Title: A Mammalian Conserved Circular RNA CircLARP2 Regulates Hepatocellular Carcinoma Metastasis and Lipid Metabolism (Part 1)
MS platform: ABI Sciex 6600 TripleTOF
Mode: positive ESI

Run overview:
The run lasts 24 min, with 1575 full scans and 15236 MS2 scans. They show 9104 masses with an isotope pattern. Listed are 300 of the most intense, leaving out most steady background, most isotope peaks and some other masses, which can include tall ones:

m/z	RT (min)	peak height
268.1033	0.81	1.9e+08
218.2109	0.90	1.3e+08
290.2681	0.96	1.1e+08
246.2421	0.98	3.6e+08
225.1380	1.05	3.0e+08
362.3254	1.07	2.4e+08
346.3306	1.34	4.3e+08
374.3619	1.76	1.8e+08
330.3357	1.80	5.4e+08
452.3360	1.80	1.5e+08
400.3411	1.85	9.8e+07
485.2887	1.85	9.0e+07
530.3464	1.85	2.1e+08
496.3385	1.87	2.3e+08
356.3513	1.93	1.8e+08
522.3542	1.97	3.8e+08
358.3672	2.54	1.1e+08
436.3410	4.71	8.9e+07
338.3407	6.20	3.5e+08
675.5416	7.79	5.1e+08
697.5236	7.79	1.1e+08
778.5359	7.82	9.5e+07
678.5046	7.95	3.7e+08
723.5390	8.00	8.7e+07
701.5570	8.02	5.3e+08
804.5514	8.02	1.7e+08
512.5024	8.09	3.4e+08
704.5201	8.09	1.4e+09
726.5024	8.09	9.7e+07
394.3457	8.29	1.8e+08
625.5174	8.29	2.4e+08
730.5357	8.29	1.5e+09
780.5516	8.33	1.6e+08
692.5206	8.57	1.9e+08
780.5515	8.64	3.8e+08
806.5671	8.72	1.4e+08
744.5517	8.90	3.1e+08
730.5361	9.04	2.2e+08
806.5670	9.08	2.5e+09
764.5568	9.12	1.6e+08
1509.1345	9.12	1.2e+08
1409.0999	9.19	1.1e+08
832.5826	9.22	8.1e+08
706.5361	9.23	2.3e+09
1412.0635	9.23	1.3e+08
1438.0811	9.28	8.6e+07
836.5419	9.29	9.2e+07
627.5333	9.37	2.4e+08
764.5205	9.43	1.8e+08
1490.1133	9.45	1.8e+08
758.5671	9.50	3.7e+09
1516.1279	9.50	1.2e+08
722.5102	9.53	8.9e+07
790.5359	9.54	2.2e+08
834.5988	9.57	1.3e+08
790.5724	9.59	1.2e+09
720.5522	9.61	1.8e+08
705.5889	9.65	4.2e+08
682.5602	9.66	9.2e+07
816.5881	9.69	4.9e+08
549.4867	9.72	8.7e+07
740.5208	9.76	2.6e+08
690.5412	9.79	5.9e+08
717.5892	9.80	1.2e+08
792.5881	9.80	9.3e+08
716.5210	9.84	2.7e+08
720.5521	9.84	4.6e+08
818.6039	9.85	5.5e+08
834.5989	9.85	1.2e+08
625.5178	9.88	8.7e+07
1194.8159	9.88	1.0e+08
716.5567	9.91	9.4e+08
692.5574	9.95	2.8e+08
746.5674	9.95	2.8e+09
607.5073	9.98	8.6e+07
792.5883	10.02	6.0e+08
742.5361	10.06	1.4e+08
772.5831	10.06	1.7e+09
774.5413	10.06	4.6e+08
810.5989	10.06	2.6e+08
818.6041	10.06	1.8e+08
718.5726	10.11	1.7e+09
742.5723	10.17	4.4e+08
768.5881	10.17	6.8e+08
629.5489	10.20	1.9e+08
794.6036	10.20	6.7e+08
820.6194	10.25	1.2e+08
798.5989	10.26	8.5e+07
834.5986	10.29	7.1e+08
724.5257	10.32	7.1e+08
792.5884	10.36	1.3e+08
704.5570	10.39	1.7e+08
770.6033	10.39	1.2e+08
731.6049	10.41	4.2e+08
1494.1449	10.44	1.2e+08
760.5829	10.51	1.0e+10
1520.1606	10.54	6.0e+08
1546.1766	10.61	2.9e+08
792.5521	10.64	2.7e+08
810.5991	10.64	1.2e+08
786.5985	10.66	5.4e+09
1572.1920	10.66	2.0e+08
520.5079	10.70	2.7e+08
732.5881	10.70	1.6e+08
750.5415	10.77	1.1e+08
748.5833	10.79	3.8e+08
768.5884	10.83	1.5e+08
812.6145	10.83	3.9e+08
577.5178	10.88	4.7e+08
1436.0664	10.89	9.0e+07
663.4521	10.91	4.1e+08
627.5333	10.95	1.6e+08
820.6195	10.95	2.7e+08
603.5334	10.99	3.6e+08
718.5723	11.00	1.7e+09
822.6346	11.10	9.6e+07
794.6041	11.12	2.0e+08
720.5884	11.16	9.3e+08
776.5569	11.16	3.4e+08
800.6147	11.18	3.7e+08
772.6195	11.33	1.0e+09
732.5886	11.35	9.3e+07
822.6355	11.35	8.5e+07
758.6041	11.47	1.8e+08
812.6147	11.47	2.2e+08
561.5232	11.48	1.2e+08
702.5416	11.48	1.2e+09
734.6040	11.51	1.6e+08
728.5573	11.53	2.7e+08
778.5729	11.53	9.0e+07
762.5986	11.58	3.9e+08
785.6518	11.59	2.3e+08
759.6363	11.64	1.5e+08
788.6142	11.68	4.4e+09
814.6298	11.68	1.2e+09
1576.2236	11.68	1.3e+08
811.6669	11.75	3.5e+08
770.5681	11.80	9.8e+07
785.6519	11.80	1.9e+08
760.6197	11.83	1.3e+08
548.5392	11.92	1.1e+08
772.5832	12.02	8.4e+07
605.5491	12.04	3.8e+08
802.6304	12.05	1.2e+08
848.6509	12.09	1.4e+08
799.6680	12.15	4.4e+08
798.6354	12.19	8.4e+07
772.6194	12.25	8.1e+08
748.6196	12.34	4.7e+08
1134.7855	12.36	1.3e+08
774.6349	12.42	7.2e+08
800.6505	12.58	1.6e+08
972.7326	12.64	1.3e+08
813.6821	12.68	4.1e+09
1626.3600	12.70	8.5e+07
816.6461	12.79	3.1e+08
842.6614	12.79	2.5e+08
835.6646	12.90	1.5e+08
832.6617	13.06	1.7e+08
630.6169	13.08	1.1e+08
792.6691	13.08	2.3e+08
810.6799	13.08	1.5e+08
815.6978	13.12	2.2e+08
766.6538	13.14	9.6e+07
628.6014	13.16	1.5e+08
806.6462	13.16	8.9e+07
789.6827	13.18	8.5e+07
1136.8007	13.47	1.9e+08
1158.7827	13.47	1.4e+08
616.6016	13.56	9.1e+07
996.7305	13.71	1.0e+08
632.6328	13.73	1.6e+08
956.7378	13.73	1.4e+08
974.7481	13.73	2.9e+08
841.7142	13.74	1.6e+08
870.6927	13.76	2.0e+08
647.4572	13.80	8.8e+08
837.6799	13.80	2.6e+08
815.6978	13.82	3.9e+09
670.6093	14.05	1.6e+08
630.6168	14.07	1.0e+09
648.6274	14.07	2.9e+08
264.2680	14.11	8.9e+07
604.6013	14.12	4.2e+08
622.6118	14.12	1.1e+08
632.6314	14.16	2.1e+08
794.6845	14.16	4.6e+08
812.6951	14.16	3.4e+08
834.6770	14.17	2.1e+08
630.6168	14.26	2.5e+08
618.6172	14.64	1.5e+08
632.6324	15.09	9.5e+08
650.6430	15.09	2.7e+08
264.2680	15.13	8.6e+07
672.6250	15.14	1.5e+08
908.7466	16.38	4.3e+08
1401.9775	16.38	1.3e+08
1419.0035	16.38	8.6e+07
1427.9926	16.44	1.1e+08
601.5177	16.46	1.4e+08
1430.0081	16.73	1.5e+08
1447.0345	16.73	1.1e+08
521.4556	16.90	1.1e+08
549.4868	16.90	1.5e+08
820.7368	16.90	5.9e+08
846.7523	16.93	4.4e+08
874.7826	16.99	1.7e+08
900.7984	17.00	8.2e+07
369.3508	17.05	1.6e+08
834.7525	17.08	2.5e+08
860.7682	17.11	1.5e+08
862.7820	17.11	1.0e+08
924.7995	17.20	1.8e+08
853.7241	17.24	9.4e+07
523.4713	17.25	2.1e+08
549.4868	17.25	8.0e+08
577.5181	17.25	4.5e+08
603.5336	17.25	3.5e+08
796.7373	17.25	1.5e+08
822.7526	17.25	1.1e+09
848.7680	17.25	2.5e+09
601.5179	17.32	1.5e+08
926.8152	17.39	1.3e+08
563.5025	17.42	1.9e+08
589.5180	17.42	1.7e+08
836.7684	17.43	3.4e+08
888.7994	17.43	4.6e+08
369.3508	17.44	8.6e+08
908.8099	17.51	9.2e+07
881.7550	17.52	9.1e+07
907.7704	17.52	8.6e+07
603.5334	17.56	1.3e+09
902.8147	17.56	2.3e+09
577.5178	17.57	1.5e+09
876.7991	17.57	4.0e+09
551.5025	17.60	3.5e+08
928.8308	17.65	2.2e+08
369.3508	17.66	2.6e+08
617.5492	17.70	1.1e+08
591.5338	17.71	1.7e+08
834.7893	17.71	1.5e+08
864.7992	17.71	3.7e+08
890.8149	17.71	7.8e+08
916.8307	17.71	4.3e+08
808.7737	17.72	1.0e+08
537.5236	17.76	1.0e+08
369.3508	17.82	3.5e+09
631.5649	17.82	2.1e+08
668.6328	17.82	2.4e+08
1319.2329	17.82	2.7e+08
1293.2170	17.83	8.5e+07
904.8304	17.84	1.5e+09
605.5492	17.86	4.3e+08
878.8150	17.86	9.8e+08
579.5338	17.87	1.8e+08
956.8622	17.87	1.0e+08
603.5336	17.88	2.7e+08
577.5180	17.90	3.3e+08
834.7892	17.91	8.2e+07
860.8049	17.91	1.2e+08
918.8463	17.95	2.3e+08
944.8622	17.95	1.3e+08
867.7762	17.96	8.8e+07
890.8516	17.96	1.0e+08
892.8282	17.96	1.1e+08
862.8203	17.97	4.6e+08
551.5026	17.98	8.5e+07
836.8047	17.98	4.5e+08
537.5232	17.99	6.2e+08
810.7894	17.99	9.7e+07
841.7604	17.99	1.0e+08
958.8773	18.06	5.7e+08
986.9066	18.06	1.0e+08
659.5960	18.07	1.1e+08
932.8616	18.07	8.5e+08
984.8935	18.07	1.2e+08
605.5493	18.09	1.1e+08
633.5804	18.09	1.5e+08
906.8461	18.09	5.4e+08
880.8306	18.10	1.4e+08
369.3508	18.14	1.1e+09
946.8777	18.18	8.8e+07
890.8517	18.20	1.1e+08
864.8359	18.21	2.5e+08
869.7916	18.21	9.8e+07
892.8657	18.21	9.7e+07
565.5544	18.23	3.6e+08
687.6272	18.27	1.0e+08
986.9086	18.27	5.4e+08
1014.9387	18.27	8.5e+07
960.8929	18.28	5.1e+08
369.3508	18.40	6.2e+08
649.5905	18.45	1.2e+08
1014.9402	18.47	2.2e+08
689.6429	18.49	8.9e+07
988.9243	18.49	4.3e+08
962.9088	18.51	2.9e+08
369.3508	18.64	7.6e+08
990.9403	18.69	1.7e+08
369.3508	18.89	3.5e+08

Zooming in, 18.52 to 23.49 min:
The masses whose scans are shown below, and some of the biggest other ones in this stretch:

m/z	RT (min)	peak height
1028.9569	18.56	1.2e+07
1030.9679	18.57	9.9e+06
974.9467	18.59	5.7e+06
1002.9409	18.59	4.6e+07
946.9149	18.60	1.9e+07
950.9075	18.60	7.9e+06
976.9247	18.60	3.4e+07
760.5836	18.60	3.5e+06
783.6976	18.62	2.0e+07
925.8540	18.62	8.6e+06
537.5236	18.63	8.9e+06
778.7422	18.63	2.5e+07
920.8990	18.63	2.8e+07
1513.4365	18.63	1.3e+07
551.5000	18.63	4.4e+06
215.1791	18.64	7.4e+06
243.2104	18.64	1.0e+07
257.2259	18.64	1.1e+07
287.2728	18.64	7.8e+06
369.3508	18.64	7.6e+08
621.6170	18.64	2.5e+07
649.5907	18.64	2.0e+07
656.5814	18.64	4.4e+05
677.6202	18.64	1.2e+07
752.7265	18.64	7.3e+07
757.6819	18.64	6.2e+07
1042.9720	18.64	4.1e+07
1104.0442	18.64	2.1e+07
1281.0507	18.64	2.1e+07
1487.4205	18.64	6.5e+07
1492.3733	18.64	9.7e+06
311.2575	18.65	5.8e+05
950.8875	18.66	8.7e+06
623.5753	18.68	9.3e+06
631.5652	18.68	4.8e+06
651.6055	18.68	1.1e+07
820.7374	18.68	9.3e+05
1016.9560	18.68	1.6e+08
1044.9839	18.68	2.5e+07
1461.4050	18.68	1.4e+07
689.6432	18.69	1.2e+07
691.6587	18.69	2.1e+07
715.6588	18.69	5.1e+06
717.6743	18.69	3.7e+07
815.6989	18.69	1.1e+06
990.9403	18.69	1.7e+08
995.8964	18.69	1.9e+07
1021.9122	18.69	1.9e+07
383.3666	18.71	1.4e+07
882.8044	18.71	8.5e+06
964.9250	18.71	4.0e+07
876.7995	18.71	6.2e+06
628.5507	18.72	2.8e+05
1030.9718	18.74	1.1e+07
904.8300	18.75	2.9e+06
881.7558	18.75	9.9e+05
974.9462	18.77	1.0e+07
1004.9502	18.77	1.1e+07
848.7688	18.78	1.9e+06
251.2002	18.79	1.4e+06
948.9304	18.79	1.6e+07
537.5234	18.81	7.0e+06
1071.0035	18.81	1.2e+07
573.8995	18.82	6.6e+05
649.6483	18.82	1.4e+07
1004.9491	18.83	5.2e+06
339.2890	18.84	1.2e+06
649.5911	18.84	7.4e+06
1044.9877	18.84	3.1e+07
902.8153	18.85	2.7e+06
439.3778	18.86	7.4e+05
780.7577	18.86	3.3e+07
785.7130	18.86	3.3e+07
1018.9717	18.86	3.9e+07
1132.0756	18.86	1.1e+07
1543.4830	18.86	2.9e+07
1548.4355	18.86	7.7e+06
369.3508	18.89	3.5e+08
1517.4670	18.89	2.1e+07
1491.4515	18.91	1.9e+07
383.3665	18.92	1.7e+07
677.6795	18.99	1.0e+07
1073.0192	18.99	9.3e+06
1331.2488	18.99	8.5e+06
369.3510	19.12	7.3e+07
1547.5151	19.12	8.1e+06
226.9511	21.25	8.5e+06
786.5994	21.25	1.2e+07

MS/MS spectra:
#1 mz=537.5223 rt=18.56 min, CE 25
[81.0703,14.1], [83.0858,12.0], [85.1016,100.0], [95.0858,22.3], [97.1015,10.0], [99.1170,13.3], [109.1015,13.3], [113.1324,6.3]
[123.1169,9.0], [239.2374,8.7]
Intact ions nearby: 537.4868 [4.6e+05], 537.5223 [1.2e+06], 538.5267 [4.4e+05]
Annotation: Formula candidates: C35H69O3+ 0.84. If right, neutral C35H68O3, [M+H]+. Under C35H69O3+: assigned ions: 109.1015 C8H13+, 99.1170 C7H15+, 95.0858 C7H11+, 85.1016 C6H13+, 83.0858 C6H11+, 81.0703 C6H9+.

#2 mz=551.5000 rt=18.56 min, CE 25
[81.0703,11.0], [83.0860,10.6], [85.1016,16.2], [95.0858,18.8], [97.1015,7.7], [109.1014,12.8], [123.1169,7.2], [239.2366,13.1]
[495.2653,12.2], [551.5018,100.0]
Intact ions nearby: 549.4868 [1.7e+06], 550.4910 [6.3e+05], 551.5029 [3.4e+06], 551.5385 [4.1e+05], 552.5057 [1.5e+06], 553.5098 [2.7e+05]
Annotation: Composition C35H67O4+; not identified further.

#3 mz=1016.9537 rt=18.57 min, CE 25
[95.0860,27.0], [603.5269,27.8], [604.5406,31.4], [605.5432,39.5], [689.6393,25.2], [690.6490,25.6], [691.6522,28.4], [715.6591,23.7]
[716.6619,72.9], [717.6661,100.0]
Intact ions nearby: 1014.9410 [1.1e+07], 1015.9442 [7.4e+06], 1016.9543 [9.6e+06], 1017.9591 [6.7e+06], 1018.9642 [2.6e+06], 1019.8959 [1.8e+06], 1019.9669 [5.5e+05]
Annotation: Composition C65H126NO6+; not identified further. A better scan would help confirm this.

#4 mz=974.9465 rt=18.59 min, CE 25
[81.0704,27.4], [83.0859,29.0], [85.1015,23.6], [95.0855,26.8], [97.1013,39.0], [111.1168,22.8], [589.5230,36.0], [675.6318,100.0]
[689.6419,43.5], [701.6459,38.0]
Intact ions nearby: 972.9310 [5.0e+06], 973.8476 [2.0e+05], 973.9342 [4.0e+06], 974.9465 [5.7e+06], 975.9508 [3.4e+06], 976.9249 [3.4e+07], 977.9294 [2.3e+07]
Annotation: Tentative composition C63H124NO5+. A better scan would help confirm this.

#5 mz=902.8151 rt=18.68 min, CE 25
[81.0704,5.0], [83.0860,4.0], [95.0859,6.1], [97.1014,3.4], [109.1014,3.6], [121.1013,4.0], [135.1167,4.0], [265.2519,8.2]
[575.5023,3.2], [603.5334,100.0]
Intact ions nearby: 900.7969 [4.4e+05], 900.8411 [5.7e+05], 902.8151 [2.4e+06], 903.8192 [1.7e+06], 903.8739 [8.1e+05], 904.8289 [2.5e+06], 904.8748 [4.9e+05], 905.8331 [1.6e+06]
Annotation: Level 3: TG 54:3 | C57H104O6 | [M+NH4]+.

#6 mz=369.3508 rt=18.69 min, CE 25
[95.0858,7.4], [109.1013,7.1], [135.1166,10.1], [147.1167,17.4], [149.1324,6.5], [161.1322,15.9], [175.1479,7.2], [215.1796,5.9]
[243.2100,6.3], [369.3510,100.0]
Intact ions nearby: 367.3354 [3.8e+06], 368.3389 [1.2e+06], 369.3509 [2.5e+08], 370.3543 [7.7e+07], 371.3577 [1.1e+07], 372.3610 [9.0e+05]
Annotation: Fragment formulas: 161.1322 C12H17+, 147.1167 C11H15+. Composition C27H45+; not identified further. Possibly formed in the source.

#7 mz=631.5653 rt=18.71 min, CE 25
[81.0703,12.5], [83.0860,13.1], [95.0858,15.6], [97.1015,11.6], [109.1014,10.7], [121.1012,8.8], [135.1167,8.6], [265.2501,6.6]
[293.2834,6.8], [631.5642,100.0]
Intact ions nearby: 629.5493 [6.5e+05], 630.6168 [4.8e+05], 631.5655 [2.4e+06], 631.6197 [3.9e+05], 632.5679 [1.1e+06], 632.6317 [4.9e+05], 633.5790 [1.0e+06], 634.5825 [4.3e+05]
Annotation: Composition C41H75O4+; not identified further. Class: Glycerolipids.

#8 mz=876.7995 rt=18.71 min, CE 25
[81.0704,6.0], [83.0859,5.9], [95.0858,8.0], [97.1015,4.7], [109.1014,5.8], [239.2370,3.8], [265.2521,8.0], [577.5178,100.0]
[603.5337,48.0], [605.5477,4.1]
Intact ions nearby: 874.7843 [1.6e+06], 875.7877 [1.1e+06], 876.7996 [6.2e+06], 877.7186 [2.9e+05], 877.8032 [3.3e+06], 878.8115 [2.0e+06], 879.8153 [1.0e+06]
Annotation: Fragment formulas: 603.5337 C39H71O4+, 577.5178 C37H69O4+, 265.2521 C18H33O+. Lipid: TG 52:2 (C55H102O6, [M+NH4]+).

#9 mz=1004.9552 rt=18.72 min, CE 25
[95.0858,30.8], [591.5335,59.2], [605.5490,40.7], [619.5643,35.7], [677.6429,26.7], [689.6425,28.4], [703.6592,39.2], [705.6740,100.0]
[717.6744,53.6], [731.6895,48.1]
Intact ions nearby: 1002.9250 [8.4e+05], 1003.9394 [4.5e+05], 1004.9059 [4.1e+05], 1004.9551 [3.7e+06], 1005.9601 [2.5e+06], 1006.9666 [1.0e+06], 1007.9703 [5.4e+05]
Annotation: [M+NH4]+ of TG 61:1, C64H122O6 (rule-based lipid annotation).

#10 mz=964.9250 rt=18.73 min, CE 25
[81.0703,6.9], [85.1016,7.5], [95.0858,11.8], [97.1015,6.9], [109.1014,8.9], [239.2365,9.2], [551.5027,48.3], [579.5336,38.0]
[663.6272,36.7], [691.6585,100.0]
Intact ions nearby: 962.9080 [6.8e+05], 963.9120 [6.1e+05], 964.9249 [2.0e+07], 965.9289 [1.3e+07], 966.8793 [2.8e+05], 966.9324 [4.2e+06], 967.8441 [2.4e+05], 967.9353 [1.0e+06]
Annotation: Assigned product ions: 691.6585 C45H87O4+, 663.6272 C43H83O4+, 579.5336 C37H71O4+, 551.5027 C35H67O4+, 239.2365 C16H31O+, 95.0858 C7H11+. triacylglycerol; TG 58:0; C61H118O6; [M+NH4]+.

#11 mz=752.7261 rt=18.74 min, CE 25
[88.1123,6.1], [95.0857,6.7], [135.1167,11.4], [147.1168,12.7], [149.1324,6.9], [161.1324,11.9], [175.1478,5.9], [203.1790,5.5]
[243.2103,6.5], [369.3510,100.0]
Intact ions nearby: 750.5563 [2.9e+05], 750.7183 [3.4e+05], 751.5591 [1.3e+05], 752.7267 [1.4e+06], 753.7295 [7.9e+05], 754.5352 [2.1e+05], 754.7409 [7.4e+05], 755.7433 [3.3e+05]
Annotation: Assigned ions: 369.3510 C27H45+, 161.1324 C12H17+, 149.1324 C11H17+, 147.1168 C11H15+, 135.1167 C10H15+, 95.0857 C7H11+. Lipid: CE 24:1 (C51H90O2, [M+NH4]+).

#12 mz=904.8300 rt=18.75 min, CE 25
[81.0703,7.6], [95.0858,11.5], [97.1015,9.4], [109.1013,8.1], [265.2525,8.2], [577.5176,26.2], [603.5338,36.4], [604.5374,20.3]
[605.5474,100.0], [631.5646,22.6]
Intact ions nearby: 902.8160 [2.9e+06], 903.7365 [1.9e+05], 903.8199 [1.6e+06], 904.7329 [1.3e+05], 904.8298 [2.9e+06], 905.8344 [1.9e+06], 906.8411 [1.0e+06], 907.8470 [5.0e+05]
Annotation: Fragments: 631.5646 C41H75O4+, 603.5338 C39H71O4+. Lipid: TG 54:2 (C57H106O6, [M+NH4]+).

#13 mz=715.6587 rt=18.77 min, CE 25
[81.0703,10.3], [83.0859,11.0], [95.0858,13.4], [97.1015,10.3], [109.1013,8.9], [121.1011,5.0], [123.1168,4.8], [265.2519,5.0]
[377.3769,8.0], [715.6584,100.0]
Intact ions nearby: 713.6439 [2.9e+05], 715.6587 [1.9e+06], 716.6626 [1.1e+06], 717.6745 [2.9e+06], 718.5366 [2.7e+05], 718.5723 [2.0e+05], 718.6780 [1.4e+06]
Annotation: Comes out with scan 3, whose fragments include this mass, so it may be a piece broken off in the ion source. Going by this scan only: Likely formula C47H88O5 ([M+H-H2O]+, ion C47H87O4+).

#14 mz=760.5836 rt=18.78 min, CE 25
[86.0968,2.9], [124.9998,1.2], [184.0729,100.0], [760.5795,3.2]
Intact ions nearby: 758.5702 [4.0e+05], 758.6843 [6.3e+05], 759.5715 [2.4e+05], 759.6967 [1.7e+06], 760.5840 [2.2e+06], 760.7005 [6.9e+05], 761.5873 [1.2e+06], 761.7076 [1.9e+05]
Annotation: Likely formula C42H82NO8P ([M+H]+, ion C42H83NO8P+).

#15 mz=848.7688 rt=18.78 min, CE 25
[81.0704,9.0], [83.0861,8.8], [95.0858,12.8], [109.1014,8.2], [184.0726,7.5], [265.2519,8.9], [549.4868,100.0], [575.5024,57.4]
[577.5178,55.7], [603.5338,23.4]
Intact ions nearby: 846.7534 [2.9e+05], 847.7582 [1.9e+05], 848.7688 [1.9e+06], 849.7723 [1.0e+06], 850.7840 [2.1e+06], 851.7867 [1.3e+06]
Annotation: Peaks explained: 575.5024 C37H67O4+, 549.4868 C35H65O4+. Level 3: TG 50:2 | C53H98O6 | [M+NH4]+.

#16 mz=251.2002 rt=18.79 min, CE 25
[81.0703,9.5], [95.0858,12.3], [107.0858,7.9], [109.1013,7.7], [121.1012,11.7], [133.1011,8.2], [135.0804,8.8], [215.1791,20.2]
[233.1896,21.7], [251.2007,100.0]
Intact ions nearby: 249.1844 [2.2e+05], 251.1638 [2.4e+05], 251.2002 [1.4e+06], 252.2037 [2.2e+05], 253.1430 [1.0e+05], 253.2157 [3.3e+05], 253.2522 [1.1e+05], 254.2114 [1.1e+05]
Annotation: Composition C16H27O2+; not identified further.

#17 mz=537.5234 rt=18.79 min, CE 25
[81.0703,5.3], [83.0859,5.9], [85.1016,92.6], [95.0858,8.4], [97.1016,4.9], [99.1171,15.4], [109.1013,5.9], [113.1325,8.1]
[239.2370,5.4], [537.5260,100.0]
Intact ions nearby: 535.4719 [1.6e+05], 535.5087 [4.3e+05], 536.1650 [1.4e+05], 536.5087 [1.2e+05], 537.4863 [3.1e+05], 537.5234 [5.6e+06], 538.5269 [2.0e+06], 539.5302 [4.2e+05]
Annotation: Fragment formulas: 99.1171 C7H15+, 95.0858 C7H11+, 85.1016 C6H13+. Formula only (level 4): ion C35H69O3+; adduct uncertain.

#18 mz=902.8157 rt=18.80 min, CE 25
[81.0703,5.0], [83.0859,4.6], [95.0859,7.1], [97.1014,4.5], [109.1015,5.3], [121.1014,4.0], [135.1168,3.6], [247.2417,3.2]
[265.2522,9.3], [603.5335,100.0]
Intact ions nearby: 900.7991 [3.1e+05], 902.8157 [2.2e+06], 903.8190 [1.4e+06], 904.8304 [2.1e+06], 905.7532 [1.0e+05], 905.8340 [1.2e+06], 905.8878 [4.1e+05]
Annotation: Assigned ions: 603.5335 C39H71O4+, 265.2522 C18H33O+, 95.0859 C7H11+. Lipid: TG 54:3 (C57H104O6, [M+NH4]+).

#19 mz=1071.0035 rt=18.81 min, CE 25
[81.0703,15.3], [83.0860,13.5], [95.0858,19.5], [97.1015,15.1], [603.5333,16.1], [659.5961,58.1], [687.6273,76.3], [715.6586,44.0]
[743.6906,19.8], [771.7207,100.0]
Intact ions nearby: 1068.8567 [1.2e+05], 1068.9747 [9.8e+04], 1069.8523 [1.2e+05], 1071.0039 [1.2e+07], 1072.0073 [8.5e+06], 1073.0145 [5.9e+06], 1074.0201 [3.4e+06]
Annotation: Likely formula C69H128O6 ([M+NH4]+, ion C69H132NO6+).

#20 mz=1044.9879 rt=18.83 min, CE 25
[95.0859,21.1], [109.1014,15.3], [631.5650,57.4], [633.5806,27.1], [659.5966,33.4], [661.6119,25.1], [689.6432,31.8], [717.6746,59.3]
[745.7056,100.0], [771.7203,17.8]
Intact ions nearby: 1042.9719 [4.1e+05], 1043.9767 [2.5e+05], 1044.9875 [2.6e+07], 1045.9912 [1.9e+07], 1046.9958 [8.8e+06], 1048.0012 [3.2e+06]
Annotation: Fragments: 745.7056 C49H93O4+, 717.6746 C47H89O4+. Tentative composition C67H130NO6+.

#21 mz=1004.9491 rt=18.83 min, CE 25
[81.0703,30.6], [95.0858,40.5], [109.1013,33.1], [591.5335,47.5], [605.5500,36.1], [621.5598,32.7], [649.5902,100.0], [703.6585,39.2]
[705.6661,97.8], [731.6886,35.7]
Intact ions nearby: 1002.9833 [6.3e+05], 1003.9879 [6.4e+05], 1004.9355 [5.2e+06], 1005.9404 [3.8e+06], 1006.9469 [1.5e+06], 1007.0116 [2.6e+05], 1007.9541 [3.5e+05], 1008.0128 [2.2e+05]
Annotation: Tentative composition C64H124NO6+. The selected precursor is its M+2 isotope peak.

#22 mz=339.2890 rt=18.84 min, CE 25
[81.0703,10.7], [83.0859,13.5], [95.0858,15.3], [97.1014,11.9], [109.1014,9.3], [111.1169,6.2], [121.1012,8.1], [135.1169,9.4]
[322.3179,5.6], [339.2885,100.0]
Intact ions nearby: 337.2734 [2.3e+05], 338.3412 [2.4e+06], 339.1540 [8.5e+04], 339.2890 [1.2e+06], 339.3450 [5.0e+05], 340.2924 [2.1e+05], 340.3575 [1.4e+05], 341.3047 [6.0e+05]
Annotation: Assigned product ions: 135.1169 C10H15+, 109.1014 C8H13+, 97.1014 C7H13+, 95.0858 C7H11+, 83.0859 C6H11+, 81.0703 C6H9+. Likely formula C21H40O4 ([M+H-H2O]+, ion C21H39O3+).

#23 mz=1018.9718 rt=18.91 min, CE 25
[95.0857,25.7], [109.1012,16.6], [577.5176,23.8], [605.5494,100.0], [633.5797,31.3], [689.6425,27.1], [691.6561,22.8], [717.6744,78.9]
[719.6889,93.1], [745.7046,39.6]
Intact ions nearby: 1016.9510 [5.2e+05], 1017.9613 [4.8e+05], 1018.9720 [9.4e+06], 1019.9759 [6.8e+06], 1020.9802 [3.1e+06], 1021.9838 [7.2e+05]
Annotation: [M+NH4]+ of TG 62:1, C65H124O6 (rule-based lipid annotation).

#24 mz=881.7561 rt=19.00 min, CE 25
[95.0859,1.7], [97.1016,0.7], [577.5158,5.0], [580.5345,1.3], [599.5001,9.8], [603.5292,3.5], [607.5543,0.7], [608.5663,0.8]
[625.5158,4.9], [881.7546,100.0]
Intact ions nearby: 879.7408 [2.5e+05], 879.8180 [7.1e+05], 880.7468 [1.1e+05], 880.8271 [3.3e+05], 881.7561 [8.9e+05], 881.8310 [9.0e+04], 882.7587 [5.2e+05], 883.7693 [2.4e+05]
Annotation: Fragment formulas: 625.5158 C39H70NaO4+, 599.5001 C37H68NaO4+, 577.5158 C35H70NaO4+, 95.0859 C7H11+. Likely formula C55H102O6 ([M+Na]+, ion C55H102NaO6+).

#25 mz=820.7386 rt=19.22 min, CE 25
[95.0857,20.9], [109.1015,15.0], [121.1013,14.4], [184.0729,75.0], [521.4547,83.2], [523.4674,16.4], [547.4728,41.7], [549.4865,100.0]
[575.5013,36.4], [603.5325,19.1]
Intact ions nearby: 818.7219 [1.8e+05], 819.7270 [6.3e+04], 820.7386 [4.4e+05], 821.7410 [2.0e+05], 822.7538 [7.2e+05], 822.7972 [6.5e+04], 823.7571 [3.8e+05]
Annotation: Fragments: 549.4865 C35H65O4+, 547.4728 C35H63O4+. Level 3: TG 48:2 | C51H94O6 | [M+NH4]+.

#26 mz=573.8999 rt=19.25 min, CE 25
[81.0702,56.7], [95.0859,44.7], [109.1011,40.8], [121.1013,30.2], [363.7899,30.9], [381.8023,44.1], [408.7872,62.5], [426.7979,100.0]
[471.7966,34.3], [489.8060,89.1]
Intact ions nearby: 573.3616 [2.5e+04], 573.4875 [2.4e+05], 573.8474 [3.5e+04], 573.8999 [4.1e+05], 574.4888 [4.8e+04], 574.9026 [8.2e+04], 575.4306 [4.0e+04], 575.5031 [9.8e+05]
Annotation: Fragments with one fitting formula: 121.1013 C9H13+, 109.1011 C8H13+, 95.0859 C7H11+, 81.0702 C6H9+.

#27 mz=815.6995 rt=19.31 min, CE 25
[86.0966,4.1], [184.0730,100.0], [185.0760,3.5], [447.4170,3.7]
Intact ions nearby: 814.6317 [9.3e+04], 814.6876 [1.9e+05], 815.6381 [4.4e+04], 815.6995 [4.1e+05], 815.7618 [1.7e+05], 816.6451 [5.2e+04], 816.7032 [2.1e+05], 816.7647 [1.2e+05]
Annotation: Assigned ions: 184.0730 C5H15NO4P+, 86.0966 C5H12N+. Likely formula C47H95N2O6P ([M+H]+, ion C47H96N2O6P+).

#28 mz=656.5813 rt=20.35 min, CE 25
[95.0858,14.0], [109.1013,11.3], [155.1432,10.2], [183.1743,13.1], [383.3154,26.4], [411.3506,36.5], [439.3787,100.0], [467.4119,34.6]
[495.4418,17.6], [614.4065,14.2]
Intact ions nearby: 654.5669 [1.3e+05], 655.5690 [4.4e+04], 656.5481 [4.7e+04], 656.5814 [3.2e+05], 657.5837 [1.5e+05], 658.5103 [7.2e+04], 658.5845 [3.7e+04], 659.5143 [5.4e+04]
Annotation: Fragments: 495.4418 C31H59O4+, 439.3787 C27H51O4+, 383.3154 C23H43O4+, 95.0858 C7H11+. Level 3: TG 36:0 | C39H74O6 | [M+NH4]+.

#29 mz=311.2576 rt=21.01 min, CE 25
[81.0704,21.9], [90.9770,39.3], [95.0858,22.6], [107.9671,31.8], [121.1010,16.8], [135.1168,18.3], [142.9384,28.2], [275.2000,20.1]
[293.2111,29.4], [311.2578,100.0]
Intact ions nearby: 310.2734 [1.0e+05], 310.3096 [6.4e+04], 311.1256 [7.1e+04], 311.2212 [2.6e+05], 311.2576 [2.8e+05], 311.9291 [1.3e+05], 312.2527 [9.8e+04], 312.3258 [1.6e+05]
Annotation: Tentative composition C19H35O3+. The spectrum may be mixed.

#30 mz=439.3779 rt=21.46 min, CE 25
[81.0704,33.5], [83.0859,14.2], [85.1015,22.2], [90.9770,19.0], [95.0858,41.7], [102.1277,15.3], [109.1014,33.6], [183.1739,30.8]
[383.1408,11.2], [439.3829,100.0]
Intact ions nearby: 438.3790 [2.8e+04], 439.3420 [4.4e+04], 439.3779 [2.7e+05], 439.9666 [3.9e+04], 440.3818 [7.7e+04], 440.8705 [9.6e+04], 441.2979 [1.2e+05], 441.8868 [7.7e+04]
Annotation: Fragments with one fitting formula: 109.1014 C8H13+, 102.1277 C6H16N+, 95.0858 C7H11+, 85.1015 C6H13+, 81.0704 C6H9+.

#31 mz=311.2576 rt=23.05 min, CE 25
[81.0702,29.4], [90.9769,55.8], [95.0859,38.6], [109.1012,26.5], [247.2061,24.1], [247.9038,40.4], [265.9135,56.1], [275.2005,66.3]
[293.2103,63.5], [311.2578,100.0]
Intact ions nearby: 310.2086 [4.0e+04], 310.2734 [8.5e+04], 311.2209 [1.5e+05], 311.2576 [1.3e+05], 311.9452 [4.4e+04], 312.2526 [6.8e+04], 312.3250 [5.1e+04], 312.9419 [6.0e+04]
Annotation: Peaks explained: 247.2061 C17H27O+, 109.1012 C8H13+, 95.0859 C7H11+, 81.0702 C6H9+. Composition C19H35O3+; not identified further. Possibly formed in the source. The spectrum may be mixed.

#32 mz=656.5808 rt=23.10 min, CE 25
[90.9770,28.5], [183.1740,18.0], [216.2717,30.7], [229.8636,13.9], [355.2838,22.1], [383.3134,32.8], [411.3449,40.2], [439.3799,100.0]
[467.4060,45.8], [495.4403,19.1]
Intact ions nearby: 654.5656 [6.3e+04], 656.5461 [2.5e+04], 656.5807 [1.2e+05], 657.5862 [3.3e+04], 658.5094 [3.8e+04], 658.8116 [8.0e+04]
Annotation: Peaks explained: 495.4403 C31H59O4+, 439.3799 C27H51O4+, 355.2838 C21H39O4+, 183.1740 C12H23O+. triacylglycerol; TG 36:0; C39H74O6; [M+NH4]+.

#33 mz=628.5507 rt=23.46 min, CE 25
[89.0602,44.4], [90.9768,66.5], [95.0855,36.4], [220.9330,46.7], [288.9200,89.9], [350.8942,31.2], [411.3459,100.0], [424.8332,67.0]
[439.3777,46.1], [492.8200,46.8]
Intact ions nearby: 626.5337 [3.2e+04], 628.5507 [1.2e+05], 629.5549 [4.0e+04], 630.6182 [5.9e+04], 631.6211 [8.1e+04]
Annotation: Assigned product ions: 439.3777 C27H51O4+, 95.0855 C7H11+. Level 3: TG 34:0 | C37H70O6 | [M+NH4]+. Only the total of carbons and double bonds is known.

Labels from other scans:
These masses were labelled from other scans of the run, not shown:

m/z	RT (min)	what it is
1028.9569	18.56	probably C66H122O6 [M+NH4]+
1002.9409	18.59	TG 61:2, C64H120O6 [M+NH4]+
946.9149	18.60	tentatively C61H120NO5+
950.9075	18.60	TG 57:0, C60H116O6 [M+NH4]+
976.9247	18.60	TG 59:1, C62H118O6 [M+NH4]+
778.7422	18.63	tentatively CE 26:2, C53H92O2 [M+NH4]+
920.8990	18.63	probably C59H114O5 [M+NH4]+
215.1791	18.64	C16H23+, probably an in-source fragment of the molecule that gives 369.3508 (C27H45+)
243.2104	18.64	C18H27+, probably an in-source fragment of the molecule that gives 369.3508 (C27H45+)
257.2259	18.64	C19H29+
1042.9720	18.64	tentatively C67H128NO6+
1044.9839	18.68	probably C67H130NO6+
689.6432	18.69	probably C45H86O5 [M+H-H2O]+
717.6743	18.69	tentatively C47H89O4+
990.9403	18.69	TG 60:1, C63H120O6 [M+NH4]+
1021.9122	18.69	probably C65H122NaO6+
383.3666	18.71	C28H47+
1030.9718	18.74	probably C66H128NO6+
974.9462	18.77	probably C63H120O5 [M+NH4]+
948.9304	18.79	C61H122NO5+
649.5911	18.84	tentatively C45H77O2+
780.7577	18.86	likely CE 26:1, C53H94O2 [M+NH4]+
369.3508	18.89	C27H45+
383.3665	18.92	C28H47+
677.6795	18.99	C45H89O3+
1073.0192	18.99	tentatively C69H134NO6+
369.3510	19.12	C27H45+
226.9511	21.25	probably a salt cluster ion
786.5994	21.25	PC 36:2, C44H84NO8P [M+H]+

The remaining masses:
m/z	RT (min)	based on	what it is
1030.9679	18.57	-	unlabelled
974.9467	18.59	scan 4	tentatively C63H124NO5+
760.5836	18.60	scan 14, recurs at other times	probably C42H82NO8P [M+H]+ (perhaps background, or a peak's tail)
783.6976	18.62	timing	probably [M+Na]+ of the molecule that gives 778.7422 (tentatively CE 26:2)
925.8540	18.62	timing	probably [M+Na]+ of the molecule that gives 920.8990 (C59H114O5)
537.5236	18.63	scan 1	unlabelled
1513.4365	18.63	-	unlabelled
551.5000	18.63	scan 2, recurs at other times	C35H67O4+ (perhaps background, or a peak's tail)
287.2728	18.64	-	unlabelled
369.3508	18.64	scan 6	C27H45+
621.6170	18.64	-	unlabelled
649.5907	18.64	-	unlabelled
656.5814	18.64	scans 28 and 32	TG 36:0, C39H74O6 [M+NH4]+
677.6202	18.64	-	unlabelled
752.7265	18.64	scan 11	CE 24:1, C51H90O2 [M+NH4]+
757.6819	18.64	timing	probably [M+Na]+ of the molecule that gives 752.7265 (CE 24:1)
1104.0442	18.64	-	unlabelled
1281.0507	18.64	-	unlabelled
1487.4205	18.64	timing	probably [2M+NH4]+ of the molecule that gives 752.7265 (CE 24:1)
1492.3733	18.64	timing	probably [2M+Na]+ of the molecule that gives 752.7265 (CE 24:1)
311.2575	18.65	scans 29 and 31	tentatively C19H35O3+ (the spectrum may be mixed)
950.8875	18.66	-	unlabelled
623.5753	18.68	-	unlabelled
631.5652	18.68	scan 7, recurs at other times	C41H75O4+ (perhaps background, or a peak's tail)
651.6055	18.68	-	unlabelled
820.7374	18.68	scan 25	TG 48:2, C51H94O6 [M+NH4]+
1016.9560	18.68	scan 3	probably C65H126NO6+
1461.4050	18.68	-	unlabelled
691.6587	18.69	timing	probably an in-source fragment of the molecule that gives 964.9250 (TG 58:0)
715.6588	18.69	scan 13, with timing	C47H87O4+, probably an in-source fragment of the molecule that gives 1016.9560 (C65H126NO6+)
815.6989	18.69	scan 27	probably C47H95N2O6P [M+H]+
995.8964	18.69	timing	probably [M+Na]+ of the molecule that gives 990.9403 (TG 60:1)
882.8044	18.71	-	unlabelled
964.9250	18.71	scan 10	TG 58:0, C61H118O6 [M+NH4]+
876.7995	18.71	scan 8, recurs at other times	TG 52:2, C55H102O6 [M+NH4]+ (perhaps background, or a peak's tail)
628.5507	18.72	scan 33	TG 34:0, C37H70O6 [M+NH4]+
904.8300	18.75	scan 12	TG 54:2, C57H106O6 [M+NH4]+
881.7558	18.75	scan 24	probably C55H102O6 [M+Na]+
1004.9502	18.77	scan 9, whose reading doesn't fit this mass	unlabelled
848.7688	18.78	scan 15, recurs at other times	TG 50:2, C53H98O6 [M+NH4]+ (perhaps background, or a peak's tail)
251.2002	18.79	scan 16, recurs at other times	C16H27O2+ (perhaps background, or a peak's tail)
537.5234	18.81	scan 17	C35H69O3+
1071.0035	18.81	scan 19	probably C69H128O6 [M+NH4]+
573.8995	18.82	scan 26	unlabelled
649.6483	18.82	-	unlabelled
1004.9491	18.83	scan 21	perhaps an isotope peak of C64H124NO6+
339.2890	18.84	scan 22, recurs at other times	probably C21H40O4 [M+H-H2O]+ (perhaps background, or a peak's tail)
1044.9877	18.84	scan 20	tentatively C67H130NO6+
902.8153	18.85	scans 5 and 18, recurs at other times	TG 54:3, C57H104O6 [M+NH4]+ (perhaps background, or a peak's tail)
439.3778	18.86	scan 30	unlabelled
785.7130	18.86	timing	probably [M+Na]+ of the molecule that gives 780.7577 (likely CE 26:1)
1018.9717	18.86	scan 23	TG 62:1, C65H124O6 [M+NH4]+
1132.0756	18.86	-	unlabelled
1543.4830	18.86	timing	probably [2M+NH4]+ of the molecule that gives 780.7577 (likely CE 26:1)
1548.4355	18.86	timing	probably [2M+Na]+ of the molecule that gives 780.7577 (likely CE 26:1)
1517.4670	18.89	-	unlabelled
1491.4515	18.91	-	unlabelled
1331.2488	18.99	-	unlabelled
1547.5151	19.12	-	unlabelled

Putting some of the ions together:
- At 18.63 min, 2 masses probably come from one molecule, tentatively CE 26:2 (C53H92O2): 778.7422 [M+NH4]+ and 783.6976 [M+Na]+.
- At 18.63 min, 2 masses probably come from one molecule, C59H114O5: 920.8990 [M+NH4]+ and 925.8540 [M+Na]+.
- At 18.64 min, 4 masses probably come from one molecule, CE 24:1 (C51H90O2): 752.7265 [M+NH4]+, 757.6819 [M+Na]+, 1492.3733 [2M+Na]+ and 1487.4205 [2M+NH4]+.
- At 18.69 min, 2 masses probably come from one molecule, TG 60:1 (C63H120O6): 990.9403 [M+NH4]+ and 995.8964 [M+Na]+.
- At 18.71 min, 2 masses probably come from one molecule, TG 58:0 (C61H118O6): 964.9250 [M+NH4]+ and 691.6587 fragment.
- At 18.86 min, 4 masses probably come from one molecule, likely CE 26:1 (C53H94O2): 780.7577 [M+NH4]+, 785.7130 [M+Na]+, 1548.4355 [2M+Na]+ and 1543.4830 [2M+NH4]+.